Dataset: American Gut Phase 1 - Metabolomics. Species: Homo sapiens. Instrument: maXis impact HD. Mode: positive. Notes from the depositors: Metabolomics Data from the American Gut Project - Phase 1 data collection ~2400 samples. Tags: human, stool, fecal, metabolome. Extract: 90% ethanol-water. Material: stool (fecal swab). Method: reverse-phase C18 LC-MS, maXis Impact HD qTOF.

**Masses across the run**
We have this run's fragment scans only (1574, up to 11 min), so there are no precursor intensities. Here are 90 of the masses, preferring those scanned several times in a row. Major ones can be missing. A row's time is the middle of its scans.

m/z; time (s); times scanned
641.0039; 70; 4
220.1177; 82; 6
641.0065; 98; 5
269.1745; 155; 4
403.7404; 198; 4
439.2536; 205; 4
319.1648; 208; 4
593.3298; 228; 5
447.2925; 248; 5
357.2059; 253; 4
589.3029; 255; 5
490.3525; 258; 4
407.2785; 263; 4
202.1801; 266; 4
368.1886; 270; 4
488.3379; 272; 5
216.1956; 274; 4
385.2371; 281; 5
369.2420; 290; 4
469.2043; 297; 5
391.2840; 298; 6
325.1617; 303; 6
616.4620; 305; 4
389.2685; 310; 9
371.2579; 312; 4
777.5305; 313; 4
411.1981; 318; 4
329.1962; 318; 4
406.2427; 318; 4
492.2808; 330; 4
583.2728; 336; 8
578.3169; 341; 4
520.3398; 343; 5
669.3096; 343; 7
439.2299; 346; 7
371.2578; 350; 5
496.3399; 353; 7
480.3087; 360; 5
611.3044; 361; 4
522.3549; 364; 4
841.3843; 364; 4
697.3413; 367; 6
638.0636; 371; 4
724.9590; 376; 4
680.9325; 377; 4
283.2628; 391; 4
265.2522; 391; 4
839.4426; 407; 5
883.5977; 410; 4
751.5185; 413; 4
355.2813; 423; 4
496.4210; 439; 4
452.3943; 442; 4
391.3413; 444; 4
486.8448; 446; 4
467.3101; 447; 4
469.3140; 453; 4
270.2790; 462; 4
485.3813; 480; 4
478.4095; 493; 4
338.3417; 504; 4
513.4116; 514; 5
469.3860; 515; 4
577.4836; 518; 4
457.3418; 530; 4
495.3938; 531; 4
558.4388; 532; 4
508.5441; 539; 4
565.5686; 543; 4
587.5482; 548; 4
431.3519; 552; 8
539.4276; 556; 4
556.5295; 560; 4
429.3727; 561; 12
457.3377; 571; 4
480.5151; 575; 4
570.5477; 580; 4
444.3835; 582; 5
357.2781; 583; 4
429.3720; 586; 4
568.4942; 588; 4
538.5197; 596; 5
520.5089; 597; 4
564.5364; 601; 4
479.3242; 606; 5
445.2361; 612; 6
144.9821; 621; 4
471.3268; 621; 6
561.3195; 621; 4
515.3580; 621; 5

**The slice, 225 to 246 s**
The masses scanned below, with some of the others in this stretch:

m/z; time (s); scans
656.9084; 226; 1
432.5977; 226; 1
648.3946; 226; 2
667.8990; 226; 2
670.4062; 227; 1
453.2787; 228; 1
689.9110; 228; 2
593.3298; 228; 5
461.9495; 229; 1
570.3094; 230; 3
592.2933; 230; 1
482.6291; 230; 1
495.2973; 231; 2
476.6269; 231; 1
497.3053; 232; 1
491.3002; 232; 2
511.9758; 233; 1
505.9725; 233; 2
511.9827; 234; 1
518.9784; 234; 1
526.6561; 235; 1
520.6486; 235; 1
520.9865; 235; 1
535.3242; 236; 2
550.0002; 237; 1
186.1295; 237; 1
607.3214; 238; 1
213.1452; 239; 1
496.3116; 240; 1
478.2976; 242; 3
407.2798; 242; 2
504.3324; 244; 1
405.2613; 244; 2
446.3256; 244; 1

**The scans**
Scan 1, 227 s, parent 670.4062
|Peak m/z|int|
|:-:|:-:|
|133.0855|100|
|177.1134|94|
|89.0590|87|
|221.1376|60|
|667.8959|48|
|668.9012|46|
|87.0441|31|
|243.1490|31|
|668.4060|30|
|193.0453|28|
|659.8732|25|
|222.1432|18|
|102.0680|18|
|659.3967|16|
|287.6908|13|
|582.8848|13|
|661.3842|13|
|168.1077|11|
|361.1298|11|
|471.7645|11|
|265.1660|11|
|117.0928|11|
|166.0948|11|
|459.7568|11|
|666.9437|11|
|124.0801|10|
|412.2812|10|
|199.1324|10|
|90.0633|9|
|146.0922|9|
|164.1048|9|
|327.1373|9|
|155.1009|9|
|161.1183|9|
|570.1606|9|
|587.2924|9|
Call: Low-mass fragments fit 133.0855 C6H13O3+, 89.0590 C4H9O2+, 87.0441 C4H7O2+. Often a marker: 133.0855 (polyethylene glycol unit), 89.0590 (polyethylene glycol unit); isomers are possible. No confident formula. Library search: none.

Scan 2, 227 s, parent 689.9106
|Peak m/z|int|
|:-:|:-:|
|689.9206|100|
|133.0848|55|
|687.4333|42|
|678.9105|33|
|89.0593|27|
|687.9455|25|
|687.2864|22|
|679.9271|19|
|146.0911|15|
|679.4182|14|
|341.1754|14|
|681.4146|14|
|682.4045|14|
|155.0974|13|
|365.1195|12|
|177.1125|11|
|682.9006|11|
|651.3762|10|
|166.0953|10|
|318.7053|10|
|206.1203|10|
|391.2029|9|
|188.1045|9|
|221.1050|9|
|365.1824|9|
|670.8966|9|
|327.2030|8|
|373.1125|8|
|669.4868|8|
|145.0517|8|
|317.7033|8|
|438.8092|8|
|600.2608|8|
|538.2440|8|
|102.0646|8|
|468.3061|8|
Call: Low-mass fragments fit 146.0911 C5H12N3O2+, 89.0593 C4H9O2+. Often a marker: 89.0593 (polyethylene glycol unit); isomers are possible. No confident formula. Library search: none.

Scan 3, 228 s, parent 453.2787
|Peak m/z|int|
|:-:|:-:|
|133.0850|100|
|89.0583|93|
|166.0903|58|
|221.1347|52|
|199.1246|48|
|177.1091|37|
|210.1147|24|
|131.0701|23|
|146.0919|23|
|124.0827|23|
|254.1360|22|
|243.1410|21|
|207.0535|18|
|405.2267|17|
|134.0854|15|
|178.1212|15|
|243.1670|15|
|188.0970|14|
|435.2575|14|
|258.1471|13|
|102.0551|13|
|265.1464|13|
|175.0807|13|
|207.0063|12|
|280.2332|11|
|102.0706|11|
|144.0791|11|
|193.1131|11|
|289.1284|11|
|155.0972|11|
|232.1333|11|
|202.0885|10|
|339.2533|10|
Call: Low-mass fragments fit 131.0701 C6H11O3+, 102.0551 C4H8NO2+, 89.0583 C4H9O2+. Often a marker: 89.0583 (polyethylene glycol unit); isomers are possible. No confident formula. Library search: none.

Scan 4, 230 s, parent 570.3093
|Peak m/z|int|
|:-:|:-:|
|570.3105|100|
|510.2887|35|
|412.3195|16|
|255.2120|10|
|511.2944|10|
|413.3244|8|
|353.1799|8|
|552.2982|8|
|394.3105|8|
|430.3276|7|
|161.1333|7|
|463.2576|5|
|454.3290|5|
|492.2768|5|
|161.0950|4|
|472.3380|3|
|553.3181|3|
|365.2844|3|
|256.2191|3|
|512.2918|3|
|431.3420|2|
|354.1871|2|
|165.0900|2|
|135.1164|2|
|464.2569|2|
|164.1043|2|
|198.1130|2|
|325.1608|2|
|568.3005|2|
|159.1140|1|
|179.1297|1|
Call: C29H48NO8S+; most likely C29H47NO8S as [M+H]+. No structure assigned. (p = 0.88). Likely class: Steroids and steroid derivatives.
Peak formulas, by exact mass:
- 570.3105 C29H48NO8S+ (precursor)
- 552.2982 C29H46NO7S+ loss of H2O
- 510.2887 C27H44NO6S+ loss of C2H4O2
- 492.2768 C27H42NO5S+ loss of C2H6O3
- 472.3380 C29H46NO4+ loss of H2O4S
- 454.3290 C26H46O6+•
- 430.3276 C27H44NO3+
- 413.3244 C24H45O5+
- 412.3195 C27H42NO2+
- 353.1799 C18H27NO6+•
- 255.2120 C16H31S+
- 165.0900 C10H13O2+
- 161.0950 C11H13O+
- 135.1164 C10H15+

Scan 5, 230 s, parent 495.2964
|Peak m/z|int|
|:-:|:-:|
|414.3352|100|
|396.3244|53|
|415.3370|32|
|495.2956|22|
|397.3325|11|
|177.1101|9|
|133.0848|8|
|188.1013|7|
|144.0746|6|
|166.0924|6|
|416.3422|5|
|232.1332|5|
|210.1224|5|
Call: Ion formula probably C28H39N4O4+. This spectrum alone may not be enough to confirm it. Some main peaks are unassigned, so the spectrum may be mixed.

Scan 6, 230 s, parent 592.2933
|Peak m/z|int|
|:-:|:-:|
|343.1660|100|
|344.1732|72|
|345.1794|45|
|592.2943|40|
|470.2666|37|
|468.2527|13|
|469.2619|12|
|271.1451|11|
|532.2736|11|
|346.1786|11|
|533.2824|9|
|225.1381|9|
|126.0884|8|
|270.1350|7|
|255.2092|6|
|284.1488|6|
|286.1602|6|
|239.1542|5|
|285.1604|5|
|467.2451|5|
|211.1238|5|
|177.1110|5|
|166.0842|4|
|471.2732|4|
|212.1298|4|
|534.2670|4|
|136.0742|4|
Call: Elutes with scan 4, and the two masses fit one molecule, C29H47NO8S, as [M+H]+ there and [M+Na]+ here. The ion is then C29H47NNaO8S+.
Peak formulas, by exact mass:
- 592.2943 C29H47NNaO8S+ (precursor)
- 470.2666 C26H41NNaO3S+
- 467.2451 C25H39O6S+
- 344.1732 C13H30NO7S+
- 284.1488 C14H22NO5+
- 270.1350 C10H24NO5S+
- 255.2092 C19H27+
- 136.0742 C8H10NO+
- 126.0884 C5H13NNaO+

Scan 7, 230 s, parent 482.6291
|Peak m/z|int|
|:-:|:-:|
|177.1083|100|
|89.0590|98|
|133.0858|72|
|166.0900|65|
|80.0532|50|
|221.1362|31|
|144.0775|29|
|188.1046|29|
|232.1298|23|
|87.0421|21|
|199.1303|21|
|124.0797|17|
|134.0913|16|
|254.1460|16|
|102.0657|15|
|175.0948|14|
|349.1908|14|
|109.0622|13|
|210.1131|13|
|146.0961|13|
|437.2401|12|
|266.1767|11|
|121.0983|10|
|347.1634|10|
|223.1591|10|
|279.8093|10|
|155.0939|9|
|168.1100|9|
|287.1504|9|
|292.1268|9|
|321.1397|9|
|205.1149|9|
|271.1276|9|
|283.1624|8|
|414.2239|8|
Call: Low-mass fragments fit 146.0961 C10H12N+, 133.0858 C6H13O3+, 89.0590 C4H9O2+. Often a marker: 133.0858 (polyethylene glycol unit), 89.0590 (polyethylene glycol unit); isomers are possible. No confident formula. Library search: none.

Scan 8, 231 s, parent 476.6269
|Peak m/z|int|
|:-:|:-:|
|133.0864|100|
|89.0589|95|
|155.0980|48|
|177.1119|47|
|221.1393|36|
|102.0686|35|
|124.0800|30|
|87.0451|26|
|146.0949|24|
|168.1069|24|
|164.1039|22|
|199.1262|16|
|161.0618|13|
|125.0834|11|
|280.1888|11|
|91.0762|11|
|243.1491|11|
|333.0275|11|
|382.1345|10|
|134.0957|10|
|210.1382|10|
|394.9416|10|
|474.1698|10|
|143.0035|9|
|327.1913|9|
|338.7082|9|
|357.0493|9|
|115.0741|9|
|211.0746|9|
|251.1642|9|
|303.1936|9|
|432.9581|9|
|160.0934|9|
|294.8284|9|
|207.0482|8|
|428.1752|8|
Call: Low-mass fragments fit 146.0949 C10H12N+, 134.0957 C9H12N+, 89.0589 C4H9O2+. Often a marker: 89.0589 (polyethylene glycol unit); isomers are possible. No confident formula. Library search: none.

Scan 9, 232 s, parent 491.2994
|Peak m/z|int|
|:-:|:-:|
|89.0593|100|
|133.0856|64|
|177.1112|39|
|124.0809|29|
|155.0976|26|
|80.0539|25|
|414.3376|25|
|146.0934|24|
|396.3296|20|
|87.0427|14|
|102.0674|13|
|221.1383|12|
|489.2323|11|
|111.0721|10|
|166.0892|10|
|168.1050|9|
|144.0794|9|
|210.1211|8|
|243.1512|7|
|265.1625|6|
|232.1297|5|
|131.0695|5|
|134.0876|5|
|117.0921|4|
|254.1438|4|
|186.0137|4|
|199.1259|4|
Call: Ion formula probably C28H43O7+. This ion alone may not settle the call. (p = 0.60).
Peak formulas, by exact mass:
- 265.1625 C12H25O6+
- 131.0695 C6H11O3+
- 87.0427 C4H7O2+

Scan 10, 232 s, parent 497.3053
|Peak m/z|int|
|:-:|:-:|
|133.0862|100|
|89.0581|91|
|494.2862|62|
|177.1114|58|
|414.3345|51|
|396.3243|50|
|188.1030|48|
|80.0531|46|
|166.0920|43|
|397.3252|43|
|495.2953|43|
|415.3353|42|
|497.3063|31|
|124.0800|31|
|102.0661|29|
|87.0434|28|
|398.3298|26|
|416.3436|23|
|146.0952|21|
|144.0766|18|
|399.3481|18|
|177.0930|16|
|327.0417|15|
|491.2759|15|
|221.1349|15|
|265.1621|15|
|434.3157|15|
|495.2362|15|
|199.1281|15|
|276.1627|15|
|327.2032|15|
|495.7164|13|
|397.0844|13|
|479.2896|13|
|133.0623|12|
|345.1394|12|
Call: Low-mass fragments fit 146.0952 C10H12N+, 133.0862 C6H13O3+, 87.0434 C4H7O2+. Often a marker: 133.0862 (polyethylene glycol unit); isomers are possible. No confident formula. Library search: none.

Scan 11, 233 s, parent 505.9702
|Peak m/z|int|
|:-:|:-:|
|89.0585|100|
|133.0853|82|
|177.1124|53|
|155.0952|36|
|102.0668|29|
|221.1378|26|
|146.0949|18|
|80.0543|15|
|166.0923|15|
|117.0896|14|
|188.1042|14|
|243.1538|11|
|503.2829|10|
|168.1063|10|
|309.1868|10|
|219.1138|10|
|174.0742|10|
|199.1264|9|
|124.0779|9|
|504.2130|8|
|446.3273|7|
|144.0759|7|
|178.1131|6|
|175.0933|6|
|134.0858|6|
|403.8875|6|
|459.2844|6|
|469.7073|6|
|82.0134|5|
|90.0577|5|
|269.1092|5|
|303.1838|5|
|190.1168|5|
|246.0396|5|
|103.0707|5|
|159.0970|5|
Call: Low-mass fragments fit 146.0949 C10H12N+, 144.0759 C5H10N3O2+, 89.0585 C4H9O2+. Often a marker: 89.0585 (polyethylene glycol unit); isomers are possible. No confident formula. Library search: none.

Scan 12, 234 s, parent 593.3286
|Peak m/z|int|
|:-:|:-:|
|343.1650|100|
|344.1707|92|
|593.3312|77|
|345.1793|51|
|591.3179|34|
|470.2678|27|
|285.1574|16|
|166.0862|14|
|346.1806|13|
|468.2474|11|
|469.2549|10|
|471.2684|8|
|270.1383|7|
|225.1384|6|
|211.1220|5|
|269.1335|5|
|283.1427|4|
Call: C33H45N4O6+; most likely C33H44N4O6 as [M+H]+. No structure assigned. (p = 0.85).
Peak formulas, by exact mass:
- 593.3312 C33H45N4O6+ (precursor)
- 470.2678 C31H36NO3+
- 469.2549 C28H37O6+
- 468.2474 C26H34N3O5+
- 345.1793 C19H25N2O4+
- 344.1707 C19H24N2O4+•
- 343.1650 C19H23N2O4+
- 285.1574 C17H21N2O2+
- 283.1427 C17H19N2O2+
- 225.1384 C15H17N2+
- 211.1220 C14H15N2+
- 166.0862 C9H12NO2+
Chance of each structure for C33H44N4O6 [M+H]+:
- CCC1=C(C)C(=O)NC1CC1=NC(=Cc2[nH]c(CC3NC(=O)C(CC)C3C)c(C)c2CCC(=O)O)C(CCC(=O)O)=C1C (in silico): 0.12
- CCC=C(C)C(Cc1[nH]c(C=C2N=C(CC3NC(=O)C(C)=C3CC)C(C)=C2CCC(=O)O)c(CCC(=O)O)c1C)NC=O: 0.04
- not listed: 0.84

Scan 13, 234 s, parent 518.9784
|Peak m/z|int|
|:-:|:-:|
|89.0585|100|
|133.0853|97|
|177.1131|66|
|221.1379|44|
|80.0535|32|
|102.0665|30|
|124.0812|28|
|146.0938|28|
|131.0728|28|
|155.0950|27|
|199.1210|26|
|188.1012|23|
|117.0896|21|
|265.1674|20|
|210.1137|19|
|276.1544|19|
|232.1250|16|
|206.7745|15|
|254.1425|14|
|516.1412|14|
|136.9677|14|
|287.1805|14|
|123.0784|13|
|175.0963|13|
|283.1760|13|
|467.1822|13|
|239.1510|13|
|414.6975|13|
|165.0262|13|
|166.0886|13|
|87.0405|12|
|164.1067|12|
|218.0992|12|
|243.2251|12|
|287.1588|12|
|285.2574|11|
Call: Low-mass fragments fit 164.1067 C10H14NO+, 89.0585 C4H9O2+. Often a marker: 89.0585 (polyethylene glycol unit); isomers are possible. No confident formula. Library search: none.

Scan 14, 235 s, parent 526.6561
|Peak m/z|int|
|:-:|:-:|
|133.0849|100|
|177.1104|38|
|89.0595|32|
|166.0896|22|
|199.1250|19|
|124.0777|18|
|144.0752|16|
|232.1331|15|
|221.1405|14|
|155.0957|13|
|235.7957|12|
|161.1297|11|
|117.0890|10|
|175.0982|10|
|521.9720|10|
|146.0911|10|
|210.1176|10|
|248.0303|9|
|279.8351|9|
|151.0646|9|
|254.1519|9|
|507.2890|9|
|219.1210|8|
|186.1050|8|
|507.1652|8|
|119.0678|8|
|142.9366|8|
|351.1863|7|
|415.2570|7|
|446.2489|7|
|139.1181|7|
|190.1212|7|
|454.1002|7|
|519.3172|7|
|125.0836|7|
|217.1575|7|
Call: Low-mass fragments fit 146.0911 C5H12N3O2+, 144.0752 C5H10N3O2+, 89.0595 C4H9O2+. Often a marker: 89.0595 (polyethylene glycol unit); isomers are possible. No confident formula. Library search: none.

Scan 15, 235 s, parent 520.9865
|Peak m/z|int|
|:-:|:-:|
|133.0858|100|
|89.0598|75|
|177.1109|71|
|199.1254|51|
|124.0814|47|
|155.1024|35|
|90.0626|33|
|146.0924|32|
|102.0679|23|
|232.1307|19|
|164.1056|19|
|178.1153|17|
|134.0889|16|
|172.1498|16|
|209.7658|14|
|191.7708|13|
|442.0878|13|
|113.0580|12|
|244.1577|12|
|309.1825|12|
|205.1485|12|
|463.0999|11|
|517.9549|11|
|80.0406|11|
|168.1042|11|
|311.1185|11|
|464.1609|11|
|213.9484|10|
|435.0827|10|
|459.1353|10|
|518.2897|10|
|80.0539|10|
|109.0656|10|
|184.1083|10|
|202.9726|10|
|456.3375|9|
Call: Low-mass fragments fit 133.0858 C6H13O3+, 89.0598 C4H9O2+. Often a marker: 133.0858 (polyethylene glycol unit), 89.0598 (polyethylene glycol unit); isomers are possible. No confident formula. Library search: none.

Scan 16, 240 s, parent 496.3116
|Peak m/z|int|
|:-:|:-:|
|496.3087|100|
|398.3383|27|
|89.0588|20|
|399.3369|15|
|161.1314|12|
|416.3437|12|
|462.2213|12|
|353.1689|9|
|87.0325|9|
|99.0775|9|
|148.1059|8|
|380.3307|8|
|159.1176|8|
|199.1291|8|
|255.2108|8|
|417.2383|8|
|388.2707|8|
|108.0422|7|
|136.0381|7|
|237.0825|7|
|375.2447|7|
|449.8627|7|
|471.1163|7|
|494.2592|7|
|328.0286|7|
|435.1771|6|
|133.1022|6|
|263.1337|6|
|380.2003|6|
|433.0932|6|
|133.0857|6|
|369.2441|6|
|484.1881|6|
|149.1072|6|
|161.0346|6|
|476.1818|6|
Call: Ion formula probably C27H46NO5S+. A better scan would help confirm this.

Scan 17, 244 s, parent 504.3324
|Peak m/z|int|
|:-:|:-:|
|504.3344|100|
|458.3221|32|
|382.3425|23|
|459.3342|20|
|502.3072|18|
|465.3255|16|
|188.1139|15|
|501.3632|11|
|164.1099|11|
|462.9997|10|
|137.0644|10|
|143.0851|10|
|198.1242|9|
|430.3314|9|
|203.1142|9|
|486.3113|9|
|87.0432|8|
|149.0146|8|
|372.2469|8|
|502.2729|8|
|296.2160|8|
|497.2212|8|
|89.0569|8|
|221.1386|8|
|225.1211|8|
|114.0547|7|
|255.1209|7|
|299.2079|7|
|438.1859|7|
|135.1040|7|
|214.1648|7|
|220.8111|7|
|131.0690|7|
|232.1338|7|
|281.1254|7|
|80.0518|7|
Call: Precursor loses C2H2O3 to 430.3314. Low-mass fragments fit 143.0851 C11H11+, 114.0547 C5H8NO2+, 87.0432 C4H7O2+. No confident formula. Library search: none.

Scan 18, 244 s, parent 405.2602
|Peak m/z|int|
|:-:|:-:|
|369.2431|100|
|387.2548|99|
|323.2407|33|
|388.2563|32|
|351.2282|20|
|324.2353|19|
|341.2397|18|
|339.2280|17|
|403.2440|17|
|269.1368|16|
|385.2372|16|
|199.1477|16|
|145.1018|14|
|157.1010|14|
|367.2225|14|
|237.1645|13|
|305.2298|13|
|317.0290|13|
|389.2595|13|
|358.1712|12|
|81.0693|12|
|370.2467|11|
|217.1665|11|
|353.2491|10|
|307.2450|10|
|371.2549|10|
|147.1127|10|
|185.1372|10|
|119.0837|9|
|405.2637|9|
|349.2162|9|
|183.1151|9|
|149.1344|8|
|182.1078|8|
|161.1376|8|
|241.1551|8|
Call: Ion formula probably C22H38NaO5+. A better scan would help confirm this.

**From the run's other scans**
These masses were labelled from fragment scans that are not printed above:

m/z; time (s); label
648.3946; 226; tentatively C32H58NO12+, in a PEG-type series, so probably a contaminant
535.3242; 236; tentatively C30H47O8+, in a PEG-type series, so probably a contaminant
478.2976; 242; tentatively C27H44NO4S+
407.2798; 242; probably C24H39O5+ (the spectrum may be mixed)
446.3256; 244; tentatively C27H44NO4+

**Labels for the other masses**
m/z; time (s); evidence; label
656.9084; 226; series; probably an ethoxylated polymer, in a series with steps of C2H4O
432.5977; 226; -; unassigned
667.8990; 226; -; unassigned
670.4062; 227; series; probably an ethoxylated polymer, in a series with steps of C2H4O
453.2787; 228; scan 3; unassigned
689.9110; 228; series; probably an ethoxylated polymer, in a series with steps of C2H4O
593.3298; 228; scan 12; probably C33H44N4O6 [M+H]+
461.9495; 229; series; probably an ethoxylated polymer, in a series with steps of C2H4O
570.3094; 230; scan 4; probably C29H47NO8S [M+H]+
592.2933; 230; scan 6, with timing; probably [M+Na]+ of the molecule that gives 570.3094 (C29H47NO8S)
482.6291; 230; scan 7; unassigned
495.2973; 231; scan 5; tentatively C28H39N4O4+ (the spectrum may be mixed)
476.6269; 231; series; probably an ethoxylated polymer, in a series with steps of C2H4O
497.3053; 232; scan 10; unassigned
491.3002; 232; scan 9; tentatively C28H43O7+, in a PEG-type series, so probably a contaminant
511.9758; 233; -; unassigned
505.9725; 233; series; probably an ethoxylated polymer, in a series with steps of C2H4O
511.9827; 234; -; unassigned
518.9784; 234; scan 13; unassigned
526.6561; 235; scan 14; unassigned
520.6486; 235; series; probably an ethoxylated polymer, in a series with steps of C2H4O
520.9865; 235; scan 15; unassigned
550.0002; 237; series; probably an ethoxylated polymer, in a series with steps of C2H4O
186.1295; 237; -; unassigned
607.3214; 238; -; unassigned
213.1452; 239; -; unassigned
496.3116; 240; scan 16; tentatively C27H46NO5S+
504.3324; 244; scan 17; unassigned
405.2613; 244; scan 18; tentatively C22H38NaO5+

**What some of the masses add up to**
- At 230 s, 2 masses probably come from one molecule, C29H47NO8S: 570.3094 [M+H]+ and 592.2933 [M+Na]+.